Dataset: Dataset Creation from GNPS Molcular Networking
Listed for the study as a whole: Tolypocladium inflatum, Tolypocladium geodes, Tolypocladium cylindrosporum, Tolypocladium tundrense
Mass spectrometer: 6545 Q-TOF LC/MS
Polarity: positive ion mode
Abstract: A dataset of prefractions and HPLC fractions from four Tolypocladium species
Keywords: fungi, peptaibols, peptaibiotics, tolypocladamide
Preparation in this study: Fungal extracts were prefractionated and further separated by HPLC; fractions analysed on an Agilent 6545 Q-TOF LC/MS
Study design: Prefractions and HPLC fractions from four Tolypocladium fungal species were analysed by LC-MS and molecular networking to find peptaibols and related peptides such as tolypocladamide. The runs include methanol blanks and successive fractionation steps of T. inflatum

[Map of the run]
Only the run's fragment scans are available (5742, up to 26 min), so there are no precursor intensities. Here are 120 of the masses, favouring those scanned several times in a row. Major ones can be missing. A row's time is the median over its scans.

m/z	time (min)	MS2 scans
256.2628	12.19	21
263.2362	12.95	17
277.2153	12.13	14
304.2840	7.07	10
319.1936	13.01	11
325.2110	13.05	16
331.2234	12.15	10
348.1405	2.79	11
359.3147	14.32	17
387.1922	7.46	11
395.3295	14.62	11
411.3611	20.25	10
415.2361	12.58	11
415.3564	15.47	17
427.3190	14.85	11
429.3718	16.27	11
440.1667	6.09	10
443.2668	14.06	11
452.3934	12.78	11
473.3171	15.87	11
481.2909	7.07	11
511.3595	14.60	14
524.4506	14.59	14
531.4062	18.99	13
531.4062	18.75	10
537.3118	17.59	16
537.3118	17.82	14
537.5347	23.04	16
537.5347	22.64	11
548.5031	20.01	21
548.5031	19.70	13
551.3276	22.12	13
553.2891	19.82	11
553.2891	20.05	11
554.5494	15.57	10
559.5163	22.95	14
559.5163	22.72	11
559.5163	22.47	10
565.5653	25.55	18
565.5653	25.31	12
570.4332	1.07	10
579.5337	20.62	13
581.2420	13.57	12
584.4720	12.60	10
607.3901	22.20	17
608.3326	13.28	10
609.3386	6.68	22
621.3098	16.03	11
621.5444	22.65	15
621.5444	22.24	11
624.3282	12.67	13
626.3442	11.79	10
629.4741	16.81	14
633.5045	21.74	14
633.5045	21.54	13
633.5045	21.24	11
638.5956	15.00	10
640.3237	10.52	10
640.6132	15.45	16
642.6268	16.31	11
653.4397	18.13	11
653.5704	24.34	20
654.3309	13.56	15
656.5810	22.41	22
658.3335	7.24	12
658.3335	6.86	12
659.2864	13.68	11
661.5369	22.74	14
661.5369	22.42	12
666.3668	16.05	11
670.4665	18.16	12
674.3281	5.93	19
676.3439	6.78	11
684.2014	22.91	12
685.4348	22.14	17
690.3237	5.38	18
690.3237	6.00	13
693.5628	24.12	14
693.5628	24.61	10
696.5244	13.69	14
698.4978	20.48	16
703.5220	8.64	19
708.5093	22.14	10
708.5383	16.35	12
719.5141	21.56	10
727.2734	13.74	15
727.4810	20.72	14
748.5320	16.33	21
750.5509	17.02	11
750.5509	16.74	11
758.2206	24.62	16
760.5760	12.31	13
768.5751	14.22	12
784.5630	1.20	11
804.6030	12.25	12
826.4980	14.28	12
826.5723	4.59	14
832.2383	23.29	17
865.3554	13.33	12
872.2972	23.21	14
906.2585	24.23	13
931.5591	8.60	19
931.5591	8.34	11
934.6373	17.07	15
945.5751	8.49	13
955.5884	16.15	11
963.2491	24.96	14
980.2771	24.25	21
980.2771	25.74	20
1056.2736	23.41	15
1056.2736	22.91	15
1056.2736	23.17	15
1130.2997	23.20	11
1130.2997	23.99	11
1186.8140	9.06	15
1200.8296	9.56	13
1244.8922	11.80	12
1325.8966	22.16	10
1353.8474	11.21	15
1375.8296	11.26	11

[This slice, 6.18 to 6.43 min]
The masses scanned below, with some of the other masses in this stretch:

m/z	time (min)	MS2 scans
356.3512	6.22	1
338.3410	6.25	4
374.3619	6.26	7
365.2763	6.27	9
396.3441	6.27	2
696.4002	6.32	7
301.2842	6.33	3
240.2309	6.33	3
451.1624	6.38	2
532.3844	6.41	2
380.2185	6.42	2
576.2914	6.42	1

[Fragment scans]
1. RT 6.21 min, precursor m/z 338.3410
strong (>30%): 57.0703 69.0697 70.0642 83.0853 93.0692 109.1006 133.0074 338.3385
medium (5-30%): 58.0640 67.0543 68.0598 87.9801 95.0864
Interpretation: Ion formula C22H44NO+; adduct and structure open. Confidence 0.91.
Peaks: 57.0703 C4H9+; 58.0640 C3H8N+; 67.0543 C5H7+; 69.0697 C5H9+; 70.0642 C4H8N+; 83.0853 C6H11+; 93.0692 C7H9+; 95.0864 C7H11+; 109.1006 C8H13+; 338.3385 C22H44NO+ precursor
Possible structures for C22H43NO [M+H]+ (probability): N-butyloctadec-9-enamide, CCCCCCCCC=CCCCCCCCC(=O)NCCCC 0.04; 4-[(Z)-octadec-9-enyl]morpholine, CCCCCCCCC=CCCCCCCCCN1CCOCC1 0.04; other 0.92

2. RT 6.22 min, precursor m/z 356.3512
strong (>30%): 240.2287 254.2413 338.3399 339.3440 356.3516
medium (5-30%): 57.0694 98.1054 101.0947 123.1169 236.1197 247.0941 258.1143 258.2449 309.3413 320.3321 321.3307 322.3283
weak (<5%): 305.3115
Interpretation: C22H46NO2+; most likely C22H45NO2 as [M+H]+. No structure assigned.

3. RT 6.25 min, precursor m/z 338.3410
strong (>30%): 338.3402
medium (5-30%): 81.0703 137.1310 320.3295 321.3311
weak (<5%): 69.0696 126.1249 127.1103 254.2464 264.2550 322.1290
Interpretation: Ion formula probably C22H44NO+. Confidence 0.79.
Peaks: 69.0696 C5H9+; 81.0703 C6H9+; 254.2464 C16H32NO+ (loss of C6H12); 320.3295 C22H42N+ (loss of H2O); 338.3402 C22H44NO+ precursor

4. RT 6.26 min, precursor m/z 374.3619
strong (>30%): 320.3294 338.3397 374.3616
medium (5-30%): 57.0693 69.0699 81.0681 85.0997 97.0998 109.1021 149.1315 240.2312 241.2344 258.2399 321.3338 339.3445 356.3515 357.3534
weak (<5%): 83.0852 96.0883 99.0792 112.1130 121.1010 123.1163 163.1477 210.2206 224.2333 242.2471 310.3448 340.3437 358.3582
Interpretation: C22H48NO3+; most likely C22H47NO3 as [M+H]+. No structure assigned. Confidence 0.94.
Peaks: 57.0693 C4H9+; 69.0699 C5H9+; 123.1163 C9H15+; 149.1315 C11H17+; 310.3448 C21H44N+ (loss of CH2O2 + H2O); 320.3294 C22H42N+ (loss of 3 H2O); 338.3397 C22H44NO+ (loss of 2 H2O); 356.3515 C22H46NO2+ (loss of H2O); 374.3616 C22H48NO3+ precursor

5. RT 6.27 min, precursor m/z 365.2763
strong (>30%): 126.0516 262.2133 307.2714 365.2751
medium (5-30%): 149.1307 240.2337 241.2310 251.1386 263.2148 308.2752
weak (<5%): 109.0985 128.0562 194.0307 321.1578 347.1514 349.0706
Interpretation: Lauramidopropyl betaine, CCCCCCCCCCCC(=O)NCCC[N+](C)(C)CC(=O)[O-] or a close isomer (C19H38N2O3, [M+Na]+). Confidence 0.90. Likely class: Carboxylic acids and derivatives.
Peaks: 126.0516 C4H9NNaO2+; 262.2133 C15H29NNaO+; 307.2714 C17H36N2NaO+ (loss of C2H2O2); 365.2751 C19H38N2NaO3+ precursor

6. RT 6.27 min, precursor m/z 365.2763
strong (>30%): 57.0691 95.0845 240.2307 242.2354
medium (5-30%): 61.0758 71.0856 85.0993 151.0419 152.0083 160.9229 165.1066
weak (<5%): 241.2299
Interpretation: Lauramidopropyl betaine, CCCCCCCCCCCC(=O)NCCC[N+](C)(C)CC(=O)[O-] or a close isomer (C19H38N2O3, [M+Na]+). Confidence 0.95. Likely class: Carboxylic acids and derivatives.
Peaks: 57.0691 C4H9+; 61.0758 C2H9N2+; 71.0856 C5H11+; 95.0845 C7H11+; 240.2307 C15H30NO+

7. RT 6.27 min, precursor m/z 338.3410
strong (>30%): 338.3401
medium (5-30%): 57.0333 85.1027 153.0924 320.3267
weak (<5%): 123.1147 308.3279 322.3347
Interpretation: Ion formula probably C22H44NO+. This scan alone may not settle the call.

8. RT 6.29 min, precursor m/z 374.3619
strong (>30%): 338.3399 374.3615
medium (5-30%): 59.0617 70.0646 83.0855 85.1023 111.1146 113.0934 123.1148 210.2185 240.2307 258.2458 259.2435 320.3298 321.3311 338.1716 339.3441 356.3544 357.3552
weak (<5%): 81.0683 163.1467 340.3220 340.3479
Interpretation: C22H48NO3+; most likely C22H47NO3 as [M+H]+. No structure assigned. Confidence 0.94.
Peaks: 70.0646 C4H8N+; 83.0855 C6H11+; 320.3298 C22H42N+ (loss of 3 H2O); 338.3399 C22H44NO+ (loss of 2 H2O); 340.3220 C21H42NO2+; 374.3615 C22H48NO3+ precursor

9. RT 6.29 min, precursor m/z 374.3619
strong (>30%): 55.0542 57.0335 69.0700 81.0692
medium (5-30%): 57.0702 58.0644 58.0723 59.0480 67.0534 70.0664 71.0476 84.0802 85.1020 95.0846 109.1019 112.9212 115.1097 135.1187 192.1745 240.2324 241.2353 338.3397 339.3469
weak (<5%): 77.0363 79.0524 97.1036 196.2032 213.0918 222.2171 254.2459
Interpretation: Ion formula probably C22H48NO3+. Confidence 0.54.
Peaks: 55.0542 C4H7+; 57.0335 C3H5O+; 57.0702 C4H9+; 67.0534 C5H7+; 69.0700 C5H9+; 81.0692 C6H9+; 85.1020 C6H13+; 95.0846 C7H11+; 109.1019 C8H13+; 192.1745 C13H22N+; 338.3397 C22H44NO+ (loss of 2 H2O)
Possible structures for C22H44O3 [M+NH4]+ (probability): 22-hydroxydocosanoate, O=C(O)CCCCCCCCCCCCCCCCCCCCCO 0.20; 9-hydroxydocosanoic acid, CCCCCCCCCCCCCC(O)CCCCCCCC(=O)O 0.05; Methyl 21-hydroxyheneicosanoate, COC(=O)CCCCCCCCCCCCCCCCCCCCO 0.03; other 0.72

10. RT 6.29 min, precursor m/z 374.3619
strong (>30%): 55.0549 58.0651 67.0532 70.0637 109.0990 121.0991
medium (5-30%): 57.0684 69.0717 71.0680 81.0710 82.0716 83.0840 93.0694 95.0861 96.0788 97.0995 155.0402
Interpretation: Ion formula C22H48NO3+; adduct and structure open. This scan alone may not settle the call.

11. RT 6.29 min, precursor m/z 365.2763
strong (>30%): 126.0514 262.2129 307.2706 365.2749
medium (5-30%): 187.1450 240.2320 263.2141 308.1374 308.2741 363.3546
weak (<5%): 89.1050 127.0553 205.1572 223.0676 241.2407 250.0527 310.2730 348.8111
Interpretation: Lauramidopropyl betaine, CCCCCCCCCCCC(=O)NCCC[N+](C)(C)CC(=O)[O-] or a close isomer (C19H38N2O3, [M+Na]+). Confidence 0.90. Likely class: Carboxylic acids and derivatives.
Peaks: 126.0514 C4H9NNaO2+; 240.2320 C15H30NO+; 262.2129 C15H29NNaO+; 307.2706 C17H36N2NaO+ (loss of C2H2O2); 365.2749 C19H38N2NaO3+ precursor

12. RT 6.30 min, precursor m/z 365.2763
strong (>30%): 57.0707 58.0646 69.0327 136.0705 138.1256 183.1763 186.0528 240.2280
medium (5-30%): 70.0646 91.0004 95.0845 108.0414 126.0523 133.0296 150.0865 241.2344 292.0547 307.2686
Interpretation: Lauramidopropyl betaine, CCCCCCCCCCCC(=O)NCCC[N+](C)(C)CC(=O)[O-] or a close isomer (C19H38N2O3, [M+Na]+). Confidence 1.00. Likely class: Carboxylic acids and derivatives.
Peaks: 57.0707 C4H9+; 58.0646 C3H8N+; 69.0327 C4H5O+; 70.0646 C4H8N+; 95.0845 C7H11+; 108.0414 C4H7NNaO+; 126.0523 C4H9NNaO2+; 138.1256 C7H17NNa+

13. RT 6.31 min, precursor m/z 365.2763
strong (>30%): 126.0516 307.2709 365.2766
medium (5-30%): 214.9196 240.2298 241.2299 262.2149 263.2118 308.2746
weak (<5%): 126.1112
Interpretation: Lauramidopropyl betaine, CCCCCCCCCCCC(=O)NCCC[N+](C)(C)CC(=O)[O-] or a close isomer (C19H38N2O3, [M+Na]+). Confidence 0.92. Likely class: Carboxylic acids and derivatives.
Peaks: 126.0516 C4H9NNaO2+; 263.2118 C16H27N2O+; 307.2709 C17H36N2NaO+ (loss of C2H2O2); 365.2766 C19H38N2NaO3+ precursor

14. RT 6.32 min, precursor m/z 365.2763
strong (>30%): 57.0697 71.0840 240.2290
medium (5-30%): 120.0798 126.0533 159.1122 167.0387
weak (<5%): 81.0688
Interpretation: Ion formula C19H38N2NaO3+; adduct and structure open.

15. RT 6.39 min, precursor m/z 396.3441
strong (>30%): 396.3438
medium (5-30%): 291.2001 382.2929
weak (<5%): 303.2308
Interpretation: Elutes with scan 4, and together they fit one molecule, C22H47NO3, as [M+H]+ there and [M+Na]+ here. The ion is then C22H47NNaO3+.

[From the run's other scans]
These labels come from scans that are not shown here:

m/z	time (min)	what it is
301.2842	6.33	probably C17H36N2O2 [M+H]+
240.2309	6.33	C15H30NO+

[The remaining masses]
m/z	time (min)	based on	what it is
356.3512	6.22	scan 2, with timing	probably [M+H-H2O]+ of the molecule that gives 374.3619 (C22H47NO3)
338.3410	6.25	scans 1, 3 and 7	C22H44NO+
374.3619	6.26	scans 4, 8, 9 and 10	probably C22H47NO3 [M+H]+
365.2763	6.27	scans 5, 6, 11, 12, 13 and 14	Lauramidopropyl betaine or an isomer, C19H38N2O3 [M+Na]+, usually a lab contaminant
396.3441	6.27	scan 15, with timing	probably [M+Na]+ of the molecule that gives 374.3619 (C22H47NO3)
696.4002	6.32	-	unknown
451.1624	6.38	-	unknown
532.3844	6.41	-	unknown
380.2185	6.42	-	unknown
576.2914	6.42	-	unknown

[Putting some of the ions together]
- At 6.26 min, 3 masses probably come from one molecule, C22H47NO3: 374.3619 [M+H]+, 396.3441 [M+Na]+ and 356.3512 [M+H-H2O]+.